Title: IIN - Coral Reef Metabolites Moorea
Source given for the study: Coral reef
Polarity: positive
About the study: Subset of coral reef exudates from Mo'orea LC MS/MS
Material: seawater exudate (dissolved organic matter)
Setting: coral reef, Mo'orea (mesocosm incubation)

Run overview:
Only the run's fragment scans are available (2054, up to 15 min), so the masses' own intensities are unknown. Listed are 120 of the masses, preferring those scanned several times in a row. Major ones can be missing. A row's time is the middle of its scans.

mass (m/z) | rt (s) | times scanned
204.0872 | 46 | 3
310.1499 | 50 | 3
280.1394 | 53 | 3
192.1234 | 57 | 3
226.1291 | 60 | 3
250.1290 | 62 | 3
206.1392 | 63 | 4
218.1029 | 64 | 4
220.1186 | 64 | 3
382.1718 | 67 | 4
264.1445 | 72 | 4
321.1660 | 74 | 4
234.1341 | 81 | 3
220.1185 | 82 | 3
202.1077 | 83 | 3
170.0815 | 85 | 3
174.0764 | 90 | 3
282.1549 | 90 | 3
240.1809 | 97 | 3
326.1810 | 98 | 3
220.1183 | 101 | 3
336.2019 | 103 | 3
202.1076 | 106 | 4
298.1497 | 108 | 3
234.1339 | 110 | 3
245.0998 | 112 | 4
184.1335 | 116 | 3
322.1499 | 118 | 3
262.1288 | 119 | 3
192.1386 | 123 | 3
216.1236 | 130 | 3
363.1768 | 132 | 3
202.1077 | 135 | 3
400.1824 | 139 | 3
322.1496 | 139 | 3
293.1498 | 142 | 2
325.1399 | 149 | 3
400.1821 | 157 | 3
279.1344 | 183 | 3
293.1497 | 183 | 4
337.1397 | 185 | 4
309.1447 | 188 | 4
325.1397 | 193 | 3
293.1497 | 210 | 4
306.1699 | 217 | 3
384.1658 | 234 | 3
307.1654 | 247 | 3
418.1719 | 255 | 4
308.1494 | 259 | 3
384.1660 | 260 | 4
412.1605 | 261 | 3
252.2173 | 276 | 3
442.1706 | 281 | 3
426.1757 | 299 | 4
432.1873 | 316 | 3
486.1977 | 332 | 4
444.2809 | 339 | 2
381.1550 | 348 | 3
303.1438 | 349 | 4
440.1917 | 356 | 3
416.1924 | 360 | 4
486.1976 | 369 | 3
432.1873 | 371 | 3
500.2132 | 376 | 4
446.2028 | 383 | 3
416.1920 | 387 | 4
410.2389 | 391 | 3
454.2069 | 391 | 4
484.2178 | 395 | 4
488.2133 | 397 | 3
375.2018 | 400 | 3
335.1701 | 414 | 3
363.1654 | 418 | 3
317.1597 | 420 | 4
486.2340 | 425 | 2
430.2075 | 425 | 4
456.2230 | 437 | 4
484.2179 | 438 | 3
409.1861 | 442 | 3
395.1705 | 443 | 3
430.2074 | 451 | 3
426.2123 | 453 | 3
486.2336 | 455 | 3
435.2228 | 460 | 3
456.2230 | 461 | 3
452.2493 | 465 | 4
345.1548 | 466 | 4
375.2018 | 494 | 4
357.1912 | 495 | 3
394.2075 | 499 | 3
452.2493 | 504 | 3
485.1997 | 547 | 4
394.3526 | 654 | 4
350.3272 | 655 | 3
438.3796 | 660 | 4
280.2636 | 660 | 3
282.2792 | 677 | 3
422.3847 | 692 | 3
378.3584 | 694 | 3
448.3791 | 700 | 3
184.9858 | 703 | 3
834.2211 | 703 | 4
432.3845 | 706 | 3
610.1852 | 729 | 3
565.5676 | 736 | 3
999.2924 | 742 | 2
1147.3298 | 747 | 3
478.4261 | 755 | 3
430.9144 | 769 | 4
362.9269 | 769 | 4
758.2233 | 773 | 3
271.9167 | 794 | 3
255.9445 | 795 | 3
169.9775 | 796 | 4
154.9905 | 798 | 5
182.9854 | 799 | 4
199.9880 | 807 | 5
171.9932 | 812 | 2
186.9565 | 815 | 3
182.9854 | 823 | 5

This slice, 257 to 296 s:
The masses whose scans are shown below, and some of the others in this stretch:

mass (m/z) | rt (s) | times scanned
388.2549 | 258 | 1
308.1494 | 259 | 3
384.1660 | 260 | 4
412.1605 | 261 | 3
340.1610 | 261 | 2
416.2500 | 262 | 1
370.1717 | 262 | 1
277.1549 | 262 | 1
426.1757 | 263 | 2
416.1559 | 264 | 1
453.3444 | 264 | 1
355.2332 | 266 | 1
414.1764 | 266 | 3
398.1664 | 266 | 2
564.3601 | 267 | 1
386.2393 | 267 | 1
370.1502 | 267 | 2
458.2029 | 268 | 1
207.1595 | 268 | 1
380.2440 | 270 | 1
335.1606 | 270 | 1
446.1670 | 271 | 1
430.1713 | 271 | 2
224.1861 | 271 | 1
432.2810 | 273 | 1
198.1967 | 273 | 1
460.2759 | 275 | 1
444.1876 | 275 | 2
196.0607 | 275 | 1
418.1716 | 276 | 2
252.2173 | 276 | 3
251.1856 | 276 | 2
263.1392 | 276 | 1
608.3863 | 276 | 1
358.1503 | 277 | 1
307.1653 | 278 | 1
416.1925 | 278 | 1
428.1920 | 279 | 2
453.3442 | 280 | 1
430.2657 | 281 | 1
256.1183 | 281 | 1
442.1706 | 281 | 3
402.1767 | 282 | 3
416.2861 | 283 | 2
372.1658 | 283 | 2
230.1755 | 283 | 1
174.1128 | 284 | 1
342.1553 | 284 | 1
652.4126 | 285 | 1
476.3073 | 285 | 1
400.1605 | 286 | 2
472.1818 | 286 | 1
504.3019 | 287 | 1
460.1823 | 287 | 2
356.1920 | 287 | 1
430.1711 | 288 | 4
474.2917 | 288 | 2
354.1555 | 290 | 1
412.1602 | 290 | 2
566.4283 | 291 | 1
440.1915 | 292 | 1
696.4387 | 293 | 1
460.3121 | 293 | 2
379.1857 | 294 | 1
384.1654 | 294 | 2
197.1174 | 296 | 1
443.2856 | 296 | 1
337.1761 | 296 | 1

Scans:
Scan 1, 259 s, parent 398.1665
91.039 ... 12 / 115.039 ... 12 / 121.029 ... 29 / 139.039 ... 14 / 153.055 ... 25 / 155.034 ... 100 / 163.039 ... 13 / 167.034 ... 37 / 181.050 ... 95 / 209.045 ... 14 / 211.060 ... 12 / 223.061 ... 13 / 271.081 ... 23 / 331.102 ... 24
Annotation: C15H28NO11+; most likely C15H24O11 as [M+NH4]+. No structure assigned.
Fragment ions: 91.039: C3H7O3+; 115.039: C5H7O3+; 121.029: C7H5O2+; 139.039: C7H7O3+; 153.055: C8H9O3+; 155.034: C7H7O4+; 163.039: C9H7O3+; 167.034: C8H7O4+; 181.050: C9H9O4+; 209.045: C10H9O5+; 211.060: C10H11O5+; 271.081: C12H15O7+; 331.102: C14H19O9+

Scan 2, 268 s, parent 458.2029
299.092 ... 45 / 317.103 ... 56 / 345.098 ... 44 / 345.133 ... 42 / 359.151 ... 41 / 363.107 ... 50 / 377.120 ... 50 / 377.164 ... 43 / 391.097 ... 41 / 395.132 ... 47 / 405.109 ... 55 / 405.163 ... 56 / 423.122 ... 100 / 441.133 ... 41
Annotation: Ion formula probably C21H32NO10+.

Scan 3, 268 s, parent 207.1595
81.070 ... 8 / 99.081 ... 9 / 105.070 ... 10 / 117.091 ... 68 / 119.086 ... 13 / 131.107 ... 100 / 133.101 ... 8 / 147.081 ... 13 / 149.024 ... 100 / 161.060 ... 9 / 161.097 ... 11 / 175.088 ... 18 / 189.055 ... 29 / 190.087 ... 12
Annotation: C10H23O4+; most likely C10H22O4 as [M+H]+. No structure assigned. Likely class: Organooxygen compounds.
Fragment ions: 81.070: C6H9+; 99.081: C6H11O+; 105.070: C8H9+; 117.091: C6H13O2+; 119.086: C9H11+; 131.107: C7H15O2+

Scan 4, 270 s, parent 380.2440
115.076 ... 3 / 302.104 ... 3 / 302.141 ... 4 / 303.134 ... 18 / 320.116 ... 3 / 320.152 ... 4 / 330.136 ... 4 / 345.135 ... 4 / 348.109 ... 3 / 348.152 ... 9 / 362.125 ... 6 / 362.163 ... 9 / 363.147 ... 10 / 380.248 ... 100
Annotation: Low-mass fragments fit 115.076 C6H11O2+.

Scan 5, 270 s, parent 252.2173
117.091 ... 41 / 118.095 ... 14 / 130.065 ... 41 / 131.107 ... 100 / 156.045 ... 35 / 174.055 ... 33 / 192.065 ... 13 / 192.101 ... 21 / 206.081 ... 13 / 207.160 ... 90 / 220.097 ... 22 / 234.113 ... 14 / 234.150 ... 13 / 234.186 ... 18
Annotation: C12H30NO4+; most likely C12H26O4 as [M+NH4]+. No structure assigned.

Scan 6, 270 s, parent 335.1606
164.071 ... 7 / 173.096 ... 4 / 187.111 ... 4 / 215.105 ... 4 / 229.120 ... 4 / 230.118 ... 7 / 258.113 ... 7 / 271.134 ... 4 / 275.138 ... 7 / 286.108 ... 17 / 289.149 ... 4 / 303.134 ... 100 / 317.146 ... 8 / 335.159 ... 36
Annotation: Reads as calcium adduct ion (CaC17H29NOS+).

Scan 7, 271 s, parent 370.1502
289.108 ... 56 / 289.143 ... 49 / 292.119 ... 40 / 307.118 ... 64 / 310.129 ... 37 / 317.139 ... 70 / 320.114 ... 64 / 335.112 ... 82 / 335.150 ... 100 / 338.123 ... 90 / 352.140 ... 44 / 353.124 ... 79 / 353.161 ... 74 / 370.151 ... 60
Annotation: The ion is C17H24NO8+.
Fragment ions: 289.108: C16H17O5+; 292.119: C15H18NO5+; 307.118: C16H19O6+; 310.129: C15H20NO6+; 320.114: C16H18NO6+; 335.112: C17H19O7+; 338.123: C16H20NO7+; 352.140: C17H22NO7+; 353.124: C17H21O8+; 370.151: precursor

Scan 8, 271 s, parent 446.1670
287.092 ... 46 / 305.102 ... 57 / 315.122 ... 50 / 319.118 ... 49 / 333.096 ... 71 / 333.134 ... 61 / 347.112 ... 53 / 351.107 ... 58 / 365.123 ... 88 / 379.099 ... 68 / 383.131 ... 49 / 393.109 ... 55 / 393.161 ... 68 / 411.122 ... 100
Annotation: Ion formula probably C19H28NO11+.
Fragment ions: 287.092: C16H15O5+; 305.102: C16H17O6+; 315.122: C18H19O5+; 319.118: C17H19O6+; 333.096: C17H17O7+; 333.134: C18H21O6+; 347.112: C18H19O7+; 351.107: C17H19O8+; 365.123: C18H21O8+

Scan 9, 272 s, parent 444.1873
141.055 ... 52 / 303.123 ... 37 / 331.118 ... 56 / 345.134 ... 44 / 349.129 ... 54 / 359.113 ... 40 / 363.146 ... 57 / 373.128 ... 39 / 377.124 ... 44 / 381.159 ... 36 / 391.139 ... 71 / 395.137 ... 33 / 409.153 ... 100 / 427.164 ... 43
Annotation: C20H30NO10+; most likely C20H26O10 as [M+NH4]+. No structure assigned.
Fragment ions: 141.055: C7H9O3+; 303.123: C17H19O5+; 331.118: C18H19O6+; 345.134: C19H21O6+; 349.129: C18H21O7+; 359.113: C19H19O7+; 373.128: C20H21O7+; 377.124: C19H21O8+; 391.139: C20H23O8+

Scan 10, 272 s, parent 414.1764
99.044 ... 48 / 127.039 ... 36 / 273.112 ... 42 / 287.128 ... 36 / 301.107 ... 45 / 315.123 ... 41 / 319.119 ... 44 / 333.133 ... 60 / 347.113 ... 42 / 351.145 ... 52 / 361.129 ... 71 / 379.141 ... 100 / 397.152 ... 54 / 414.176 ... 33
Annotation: C19H28NO9+; most likely C19H24O9 as [M+NH4]+. No structure assigned.
Fragment ions: 99.044: C5H7O2+; 127.039: C6H7O3+; 273.112: C16H17O4+; 287.128: C17H19O4+; 301.107: C17H17O5+; 315.123: C18H19O5+; 319.119: C17H19O6+; 333.133: C18H21O6+; 347.113: C18H19O7+; 351.145: C18H23O7+; 361.129: C19H21O7+; 414.176: precursor

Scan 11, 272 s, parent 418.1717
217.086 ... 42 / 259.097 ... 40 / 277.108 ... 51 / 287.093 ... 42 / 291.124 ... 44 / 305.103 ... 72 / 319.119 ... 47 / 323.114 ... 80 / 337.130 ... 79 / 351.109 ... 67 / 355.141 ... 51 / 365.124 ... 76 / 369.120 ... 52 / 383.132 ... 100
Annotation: C18H28NO10+; most likely C18H24O10 as [M+NH4]+. No structure assigned.
Fragment ions: 217.086: C13H13O3+; 259.097: C15H15O4+; 277.108: C15H17O5+; 305.103: C16H17O6+; 319.119: C17H19O6+; 323.114: C16H19O7+; 351.109: C17H19O8+; 365.124: C18H21O8+

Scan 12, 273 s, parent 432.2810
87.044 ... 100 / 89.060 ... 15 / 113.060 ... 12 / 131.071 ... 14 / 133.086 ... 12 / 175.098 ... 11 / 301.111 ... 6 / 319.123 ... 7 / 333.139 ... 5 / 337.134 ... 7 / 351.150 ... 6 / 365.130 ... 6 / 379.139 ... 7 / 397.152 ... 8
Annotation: Likely Nonaethylene glycol, OCCOCCOCCOCCOCCOCCOCCOCCOCCO or a close isomer (C18H38O10, [M+NH4]+).
Fragment ions: 87.044: C4H7O2+; 89.060: C4H9O2+; 113.060: C6H9O2+; 131.071: C6H11O3+; 133.086: C6H13O3+
Possible structures for C18H38O10 [M+NH4]+ (probability): 37% Nonaethylene glycol, OCCOCCOCCOCCOCCOCCOCCOCCOCCO; 63% not listed

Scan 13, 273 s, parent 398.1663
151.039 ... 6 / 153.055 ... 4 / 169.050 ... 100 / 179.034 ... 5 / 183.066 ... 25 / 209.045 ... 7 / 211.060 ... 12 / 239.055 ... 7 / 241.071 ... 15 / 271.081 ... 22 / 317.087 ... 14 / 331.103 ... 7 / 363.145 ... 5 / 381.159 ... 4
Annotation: C15H28NO11+; most likely C15H24O11 as [M+NH4]+. No structure assigned.
Fragment ions: 151.039: C8H7O3+; 169.050: C8H9O4+; 179.034: C9H7O4+; 183.066: C9H11O4+; 209.045: C10H9O5+; 211.060: C10H11O5+; 271.081: C12H15O7+; 317.087: C13H17O9+; 331.103: C14H19O9+

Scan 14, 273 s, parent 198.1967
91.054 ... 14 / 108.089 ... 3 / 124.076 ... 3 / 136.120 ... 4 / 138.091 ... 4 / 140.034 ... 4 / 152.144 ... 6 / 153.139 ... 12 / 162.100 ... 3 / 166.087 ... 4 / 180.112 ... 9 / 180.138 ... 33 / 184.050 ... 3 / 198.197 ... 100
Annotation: Precursor loses C2H7N to 153.139. Low-mass fragments fit 153.139 C9H17N2+, 152.144 C10H18N+.

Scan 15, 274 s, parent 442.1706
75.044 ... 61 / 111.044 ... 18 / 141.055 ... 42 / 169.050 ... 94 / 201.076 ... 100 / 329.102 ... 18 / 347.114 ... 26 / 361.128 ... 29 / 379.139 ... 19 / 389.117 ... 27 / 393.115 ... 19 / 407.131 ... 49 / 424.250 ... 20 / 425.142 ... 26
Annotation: Ion formula probably C20H28NO10+.
Fragment ions: 75.044: C3H7O2+; 111.044: C6H7O2+; 141.055: C7H9O3+; 169.050: C8H9O4+; 201.076: C9H13O5+; 329.102: C18H17O6+; 347.114: C18H19O7+; 361.128: C19H21O7+; 379.139: C19H23O8+

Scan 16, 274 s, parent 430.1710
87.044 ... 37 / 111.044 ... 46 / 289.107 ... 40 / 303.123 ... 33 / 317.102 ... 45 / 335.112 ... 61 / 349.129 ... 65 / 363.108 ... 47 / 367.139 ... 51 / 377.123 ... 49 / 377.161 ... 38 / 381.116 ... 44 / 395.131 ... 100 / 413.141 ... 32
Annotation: C19H28NO10+; most likely C19H24O10 as [M+NH4]+. No structure assigned.
Fragment ions: 87.044: C4H7O2+; 111.044: C6H7O2+; 289.107: C16H17O5+; 303.123: C17H19O5+; 317.102: C17H17O6+; 335.112: C17H19O7+; 349.129: C18H21O7+; 363.108: C18H19O8+; 367.139: C18H23O8+; 377.123: C19H21O8+

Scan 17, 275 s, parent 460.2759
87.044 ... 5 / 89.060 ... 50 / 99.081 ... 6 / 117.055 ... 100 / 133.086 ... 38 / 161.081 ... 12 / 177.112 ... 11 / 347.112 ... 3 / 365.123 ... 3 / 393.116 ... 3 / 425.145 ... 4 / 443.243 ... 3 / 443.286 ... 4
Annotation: Likely COC(=O)COCCOCCOCCOCCOCCOCCOCCOCCO (C19H38O11, [M+NH4]+). Likely class: Carboxylic acids and derivatives.
Fragment ions: 87.044: C4H7O2+; 89.060: C4H9O2+; 99.081: C6H11O+; 117.055: C5H9O3+; 133.086: C6H13O3+; 161.081: C7H13O4+; 177.112: C8H17O4+
Possible structures for C19H38O11 [M+NH4]+ (probability): 72% COC(=O)COCCOCCOCCOCCOCCOCCOCCOCCO; 5% O=C(O)CCOCCOCCOCCOCCOCCOCCOCCOCCO; 23% not listed

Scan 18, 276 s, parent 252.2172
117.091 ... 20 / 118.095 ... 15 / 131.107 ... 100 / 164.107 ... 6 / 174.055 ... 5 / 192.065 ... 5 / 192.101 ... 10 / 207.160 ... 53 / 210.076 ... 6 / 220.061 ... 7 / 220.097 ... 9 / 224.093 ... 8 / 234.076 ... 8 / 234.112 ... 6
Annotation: C12H30NO4+; most likely C12H26O4 as [M+NH4]+. No structure assigned. Likely class: Organooxygen compounds.
Fragment ions: 117.091: C6H13O2+; 131.107: C7H15O2+; 207.160: C10H23O4+

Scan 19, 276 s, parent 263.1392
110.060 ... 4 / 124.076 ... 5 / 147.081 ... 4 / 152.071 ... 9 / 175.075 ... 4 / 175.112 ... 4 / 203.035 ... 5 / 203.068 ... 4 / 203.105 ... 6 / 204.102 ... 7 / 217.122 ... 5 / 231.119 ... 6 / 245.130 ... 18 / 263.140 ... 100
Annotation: Ion formula probably C14H19N2O3+. This spectrum alone may not be enough to confirm it.
Fragment ions: 110.060: C6H8NO+; 124.076: C7H10NO+; 147.081: C10H11O+; 152.071: C8H10NO2+; 175.075: C11H11O2+; 175.112: C12H15O+; 204.102: C12H14NO2+; 263.140: precursor

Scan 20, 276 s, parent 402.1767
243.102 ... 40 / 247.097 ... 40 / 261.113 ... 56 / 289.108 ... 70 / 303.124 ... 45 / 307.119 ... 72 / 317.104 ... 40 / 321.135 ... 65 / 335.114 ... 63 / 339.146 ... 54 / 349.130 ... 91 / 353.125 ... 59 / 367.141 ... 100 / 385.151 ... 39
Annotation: C18H28NO9+; most likely C18H24O9 as [M+NH4]+. No structure assigned.

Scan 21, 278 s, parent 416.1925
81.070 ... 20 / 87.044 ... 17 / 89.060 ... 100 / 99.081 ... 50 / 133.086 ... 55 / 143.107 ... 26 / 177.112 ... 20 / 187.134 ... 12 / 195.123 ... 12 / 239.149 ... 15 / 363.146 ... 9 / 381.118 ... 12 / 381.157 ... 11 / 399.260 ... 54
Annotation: C19H30NO9+; most likely C19H26O9 as [M+NH4]+. No structure assigned.
Fragment ions: 81.070: C6H9+; 87.044: C4H7O2+; 89.060: C4H9O2+; 99.081: C6H11O+; 133.086: C6H13O3+; 143.107: C8H15O2+; 177.112: C8H17O4+; 187.134: C10H19O3+; 195.123: C8H19O5+; 239.149: C10H23O6+

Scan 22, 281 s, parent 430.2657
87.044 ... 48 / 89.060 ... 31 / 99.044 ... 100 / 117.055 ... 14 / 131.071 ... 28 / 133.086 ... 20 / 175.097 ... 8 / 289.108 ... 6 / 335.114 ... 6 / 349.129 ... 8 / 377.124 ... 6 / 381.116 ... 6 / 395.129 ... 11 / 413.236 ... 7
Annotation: [M+NH4]+ of C18H36O10; a weak lead is COC(=O)CCOCCOCCOCCOCCOCCOCCOCCO or something close to it.
Fragment ions: 87.044: C4H7O2+; 89.060: C4H9O2+; 99.044: C5H7O2+; 117.055: C5H9O3+; 131.071: C6H11O3+; 133.086: C6H13O3+; 175.097: C8H15O4+
Possible structures for C18H36O10 [M+NH4]+ (probability): 27% COC(=O)CCOCCOCCOCCOCCOCCOCCOCCO; 73% not listed

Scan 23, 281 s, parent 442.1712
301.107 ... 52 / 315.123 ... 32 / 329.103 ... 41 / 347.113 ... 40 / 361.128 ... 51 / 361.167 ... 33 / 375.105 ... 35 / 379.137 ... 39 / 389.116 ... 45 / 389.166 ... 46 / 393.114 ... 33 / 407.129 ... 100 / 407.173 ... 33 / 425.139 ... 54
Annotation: The ion is C20H28NO10+.
Fragment ions: 301.107: C17H17O5+; 315.123: C18H19O5+; 329.103: C18H17O6+; 347.113: C18H19O7+; 361.128: C19H21O7+

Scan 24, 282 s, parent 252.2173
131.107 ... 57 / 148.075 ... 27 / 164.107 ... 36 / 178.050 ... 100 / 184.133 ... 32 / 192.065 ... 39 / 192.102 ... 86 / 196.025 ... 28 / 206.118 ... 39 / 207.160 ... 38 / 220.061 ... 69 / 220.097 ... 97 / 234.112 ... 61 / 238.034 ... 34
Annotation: Ion formula probably C12H30NO4+. A better scan would help confirm this.

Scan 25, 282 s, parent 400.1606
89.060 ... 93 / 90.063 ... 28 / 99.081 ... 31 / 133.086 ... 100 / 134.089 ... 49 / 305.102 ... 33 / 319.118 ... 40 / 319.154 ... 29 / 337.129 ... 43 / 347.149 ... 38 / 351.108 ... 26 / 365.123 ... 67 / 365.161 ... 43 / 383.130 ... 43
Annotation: C18H26NO9+; most likely C18H22O9 as [M+NH4]+. No structure assigned.
Fragment ions: 89.060: C4H9O2+; 99.081: C6H11O+; 133.086: C6H13O3+; 305.102: C16H17O6+; 319.118: C17H19O6+; 337.129: C17H21O7+; 351.108: C17H19O8+; 365.123: C18H21O8+

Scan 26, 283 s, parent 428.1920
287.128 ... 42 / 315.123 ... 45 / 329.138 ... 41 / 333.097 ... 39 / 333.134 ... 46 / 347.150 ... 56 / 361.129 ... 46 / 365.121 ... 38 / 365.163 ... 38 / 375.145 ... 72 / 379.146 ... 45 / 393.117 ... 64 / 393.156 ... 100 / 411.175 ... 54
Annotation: Precursor loses H2O + NH3 to 393.156.

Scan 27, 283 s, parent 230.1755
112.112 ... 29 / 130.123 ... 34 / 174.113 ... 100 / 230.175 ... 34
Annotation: Likely Icaridin, CCC(C)OC(=O)N1CCCCC1CCO (C12H23NO3, [M+H]+). Likely class: Piperidines.
Fragment ions: 112.112: C7H14N+; 130.123: C7H16NO+; 174.113: C8H16NO3+; 230.175: precursor
Possible structures for C12H23NO3 [M+H]+ (probability): 81% Icaridin, CCC(C)OC(=O)N1CCCCC1CCO; 19% not listed

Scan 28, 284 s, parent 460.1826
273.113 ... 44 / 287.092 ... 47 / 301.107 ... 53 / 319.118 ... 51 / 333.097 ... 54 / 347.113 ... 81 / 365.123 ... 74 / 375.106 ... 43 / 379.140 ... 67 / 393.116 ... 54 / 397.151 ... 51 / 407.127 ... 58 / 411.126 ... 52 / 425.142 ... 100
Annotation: C20H30NO11+; most likely C20H26O11 as [M+NH4]+. No structure assigned.
Fragment ions: 301.107: C17H17O5+; 319.118: C17H19O6+; 333.097: C17H17O7+; 347.113: C18H19O7+; 365.123: C18H21O8+; 379.140: C19H23O8+; 397.151: C19H25O9+

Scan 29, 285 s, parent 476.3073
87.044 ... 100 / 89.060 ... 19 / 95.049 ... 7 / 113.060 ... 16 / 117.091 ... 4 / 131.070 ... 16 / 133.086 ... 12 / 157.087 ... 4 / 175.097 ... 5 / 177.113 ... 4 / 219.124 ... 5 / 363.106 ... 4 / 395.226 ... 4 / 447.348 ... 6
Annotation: Likely decaethylene glycol, OCCOCCOCCOCCOCCOCCOCCOCCOCCOCCO (C20H42O11, [M+NH4]+). Likely class: Organooxygen compounds.
Fragment ions: 87.044: C4H7O2+; 89.060: C4H9O2+; 95.049: C6H7O+; 113.060: C6H9O2+; 131.070: C6H11O3+; 133.086: C6H13O3+; 157.087: C8H13O3+; 175.097: C8H15O4+; 219.124: C10H19O5+
Possible structures for C20H42O11 [M+NH4]+ (probability): 71% decaethylene glycol, OCCOCCOCCOCCOCCOCCOCCOCCOCCOCCO; 3% COC(COCCOCCOCCOCCOCCOCCOCCOCCO)OC; 26% not listed

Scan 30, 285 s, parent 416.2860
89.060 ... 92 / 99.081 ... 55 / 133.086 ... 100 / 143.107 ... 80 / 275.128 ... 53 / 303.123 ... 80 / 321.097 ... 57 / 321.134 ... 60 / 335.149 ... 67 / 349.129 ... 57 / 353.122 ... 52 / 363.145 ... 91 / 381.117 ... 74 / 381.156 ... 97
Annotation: The ion is C18H42NO9+. A better scan would help confirm this. Some main peaks are unassigned, so the spectrum may be mixed.

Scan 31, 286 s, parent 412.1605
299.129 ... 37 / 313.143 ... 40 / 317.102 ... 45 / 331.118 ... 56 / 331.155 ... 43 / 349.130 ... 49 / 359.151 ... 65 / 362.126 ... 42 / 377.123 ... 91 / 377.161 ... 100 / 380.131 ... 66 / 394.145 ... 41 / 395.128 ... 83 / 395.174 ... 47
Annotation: The ion is C19H26NO9+. A better scan would help confirm this.

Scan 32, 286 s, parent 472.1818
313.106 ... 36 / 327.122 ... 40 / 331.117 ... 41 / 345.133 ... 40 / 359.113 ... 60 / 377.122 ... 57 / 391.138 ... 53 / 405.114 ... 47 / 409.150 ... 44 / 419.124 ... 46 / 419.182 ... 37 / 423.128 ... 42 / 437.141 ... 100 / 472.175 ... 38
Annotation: The ion is C21H30NO11+.
Fragment ions: 313.106: C18H17O5+; 327.122: C19H19O5+; 331.117: C18H19O6+; 345.133: C19H21O6+; 359.113: C19H19O7+; 391.138: C20H23O8+; 409.150: C20H25O9+; 423.128: C20H23O10+

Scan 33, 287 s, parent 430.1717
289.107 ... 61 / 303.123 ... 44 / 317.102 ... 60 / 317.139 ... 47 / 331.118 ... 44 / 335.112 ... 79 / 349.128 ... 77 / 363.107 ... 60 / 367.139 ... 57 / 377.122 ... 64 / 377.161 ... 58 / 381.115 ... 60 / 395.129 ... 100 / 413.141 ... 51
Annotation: C19H28NO10+; most likely C19H24O10 as [M+NH4]+. No structure assigned.
Fragment ions: 289.107: C16H17O5+; 303.123: C17H19O5+; 317.102: C17H17O6+; 317.139: C18H21O5+; 331.118: C18H19O6+; 335.112: C17H19O7+; 349.128: C18H21O7+; 363.107: C18H19O8+; 367.139: C18H23O8+; 377.122: C19H21O8+

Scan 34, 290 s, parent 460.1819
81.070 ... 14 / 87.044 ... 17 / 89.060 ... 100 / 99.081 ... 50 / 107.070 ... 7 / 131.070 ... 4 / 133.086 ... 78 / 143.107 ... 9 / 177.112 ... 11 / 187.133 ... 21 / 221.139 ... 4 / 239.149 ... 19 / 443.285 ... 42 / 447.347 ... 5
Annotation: C20H30NO11+; most likely C20H26O11 as [M+NH4]+. No structure assigned.
Fragment ions: 81.070: C6H9+; 87.044: C4H7O2+; 89.060: C4H9O2+; 99.081: C6H11O+; 107.070: C4H11O3+; 131.070: C6H11O3+; 133.086: C6H13O3+; 143.107: C8H15O2+; 177.112: C8H17O4+; 187.133: C10H19O3+; 239.149: C10H23O6+

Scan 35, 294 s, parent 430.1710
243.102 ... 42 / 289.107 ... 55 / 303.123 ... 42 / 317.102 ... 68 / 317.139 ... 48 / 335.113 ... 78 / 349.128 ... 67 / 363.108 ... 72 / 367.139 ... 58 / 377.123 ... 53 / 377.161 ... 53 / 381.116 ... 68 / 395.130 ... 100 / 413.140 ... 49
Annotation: The ion is C19H28NO10+.
Fragment ions: 289.107: C16H17O5+; 303.123: C17H19O5+; 317.102: C17H17O6+; 317.139: C18H21O5+; 335.113: C17H19O7+; 349.128: C18H21O7+; 363.108: C18H19O8+; 367.139: C18H23O8+; 377.123: C19H21O8+

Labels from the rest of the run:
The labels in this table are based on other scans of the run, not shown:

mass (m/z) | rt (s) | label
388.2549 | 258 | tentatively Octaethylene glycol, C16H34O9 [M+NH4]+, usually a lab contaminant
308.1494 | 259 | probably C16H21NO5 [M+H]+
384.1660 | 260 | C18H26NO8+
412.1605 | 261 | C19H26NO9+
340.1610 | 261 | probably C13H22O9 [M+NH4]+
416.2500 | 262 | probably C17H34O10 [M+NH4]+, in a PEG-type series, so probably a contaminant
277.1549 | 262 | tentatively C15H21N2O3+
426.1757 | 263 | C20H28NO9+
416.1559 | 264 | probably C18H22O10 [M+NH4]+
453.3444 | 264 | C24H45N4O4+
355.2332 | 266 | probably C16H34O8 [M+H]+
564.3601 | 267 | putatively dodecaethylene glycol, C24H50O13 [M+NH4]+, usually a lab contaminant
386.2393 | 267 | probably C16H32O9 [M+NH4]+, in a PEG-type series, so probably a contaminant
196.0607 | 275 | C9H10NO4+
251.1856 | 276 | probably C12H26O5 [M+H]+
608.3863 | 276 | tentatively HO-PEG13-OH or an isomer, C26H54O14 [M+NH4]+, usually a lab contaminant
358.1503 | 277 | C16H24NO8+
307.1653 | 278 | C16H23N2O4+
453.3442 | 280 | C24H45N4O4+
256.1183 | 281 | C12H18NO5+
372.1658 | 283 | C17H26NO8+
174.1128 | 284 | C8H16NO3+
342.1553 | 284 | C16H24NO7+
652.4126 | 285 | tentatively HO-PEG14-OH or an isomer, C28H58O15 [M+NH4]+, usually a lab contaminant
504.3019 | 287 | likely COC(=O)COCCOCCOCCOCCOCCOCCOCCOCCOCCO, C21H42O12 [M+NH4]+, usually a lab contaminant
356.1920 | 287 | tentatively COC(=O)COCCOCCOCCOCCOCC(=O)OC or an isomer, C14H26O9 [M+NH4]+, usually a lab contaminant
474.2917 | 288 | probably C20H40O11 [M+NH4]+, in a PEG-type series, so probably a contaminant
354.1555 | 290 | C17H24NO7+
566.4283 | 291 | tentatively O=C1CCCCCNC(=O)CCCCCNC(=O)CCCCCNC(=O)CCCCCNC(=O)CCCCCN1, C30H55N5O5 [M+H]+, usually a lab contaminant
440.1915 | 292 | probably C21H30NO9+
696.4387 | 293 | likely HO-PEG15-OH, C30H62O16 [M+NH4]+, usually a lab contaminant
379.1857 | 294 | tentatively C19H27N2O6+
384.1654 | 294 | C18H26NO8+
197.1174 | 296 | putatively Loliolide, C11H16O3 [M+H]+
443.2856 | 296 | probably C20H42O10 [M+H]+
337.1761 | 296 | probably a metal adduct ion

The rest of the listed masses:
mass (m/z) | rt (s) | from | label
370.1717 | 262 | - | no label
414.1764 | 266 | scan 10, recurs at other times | probably C19H24O9 [M+NH4]+ (perhaps background, or a peak's tail)
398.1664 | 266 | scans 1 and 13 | probably C15H24O11 [M+NH4]+
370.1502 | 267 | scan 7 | C17H24NO8+
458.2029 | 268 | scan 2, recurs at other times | tentatively C21H32NO10+ (perhaps background, or a peak's tail)
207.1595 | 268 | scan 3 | probably C10H22O4 [M+H]+
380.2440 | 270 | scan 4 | no label
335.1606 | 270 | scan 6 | probably a calcium adduct ion
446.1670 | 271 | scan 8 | tentatively C19H28NO11+
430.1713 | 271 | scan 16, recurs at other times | probably C19H24O10 [M+NH4]+ (perhaps background, or a peak's tail)
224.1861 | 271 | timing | probably [M+NH4]+ of the molecule that gives 207.1595 (C10H22O4)
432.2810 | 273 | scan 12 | likely Nonaethylene glycol or an isomer, C18H38O10 [M+NH4]+, usually a lab contaminant
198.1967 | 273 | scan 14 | no label
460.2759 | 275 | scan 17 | likely COC(=O)COCCOCCOCCOCCOCCOCCOCCOCCO, C19H38O11 [M+NH4]+, usually a lab contaminant
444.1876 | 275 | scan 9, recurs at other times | probably C20H26O10 [M+NH4]+ (perhaps background, or a peak's tail)
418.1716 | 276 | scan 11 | probably C18H24O10 [M+NH4]+
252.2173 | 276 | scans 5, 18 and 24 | probably C12H26O4 [M+NH4]+
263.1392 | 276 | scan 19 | tentatively C14H19N2O3+
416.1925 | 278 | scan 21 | probably C19H26O9 [M+NH4]+
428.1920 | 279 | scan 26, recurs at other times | no label (perhaps background, or a peak's tail)
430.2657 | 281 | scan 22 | tentatively COC(=O)CCOCCOCCOCCOCCOCCOCCOCCO or an isomer, C18H36O10 [M+NH4]+, usually a lab contaminant
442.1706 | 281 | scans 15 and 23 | tentatively C20H28NO10+
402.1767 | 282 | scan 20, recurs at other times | probably C18H24O9 [M+NH4]+ (perhaps background, or a peak's tail)
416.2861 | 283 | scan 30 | probably C18H42NO9+ (the spectrum may be mixed), in a PEG-type series, so probably a contaminant
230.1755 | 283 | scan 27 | likely Icaridin, C12H23NO3 [M+H]+
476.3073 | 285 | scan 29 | likely decaethylene glycol, C20H42O11 [M+NH4]+, usually a lab contaminant
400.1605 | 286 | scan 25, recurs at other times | probably C18H22O9 [M+NH4]+ (perhaps background, or a peak's tail)
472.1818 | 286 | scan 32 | C21H30NO11+
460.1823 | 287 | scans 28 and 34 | probably C20H26O11 [M+NH4]+
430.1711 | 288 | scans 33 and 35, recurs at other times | probably C19H24O10 [M+NH4]+ (perhaps background, or a peak's tail)
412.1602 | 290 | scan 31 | probably C19H26NO9+
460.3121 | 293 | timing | probably [M+NH4]+ of the molecule that gives 443.2856 (C20H42O10)

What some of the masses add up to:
- At 268 s, 2 masses probably come from one molecule, C10H22O4: 207.1595 [M+H]+ and 224.1861 [M+NH4]+.
- At 296 s, 2 masses probably come from one molecule, C20H42O10: 443.2856 [M+H]+ and 460.3121 [M+NH4]+.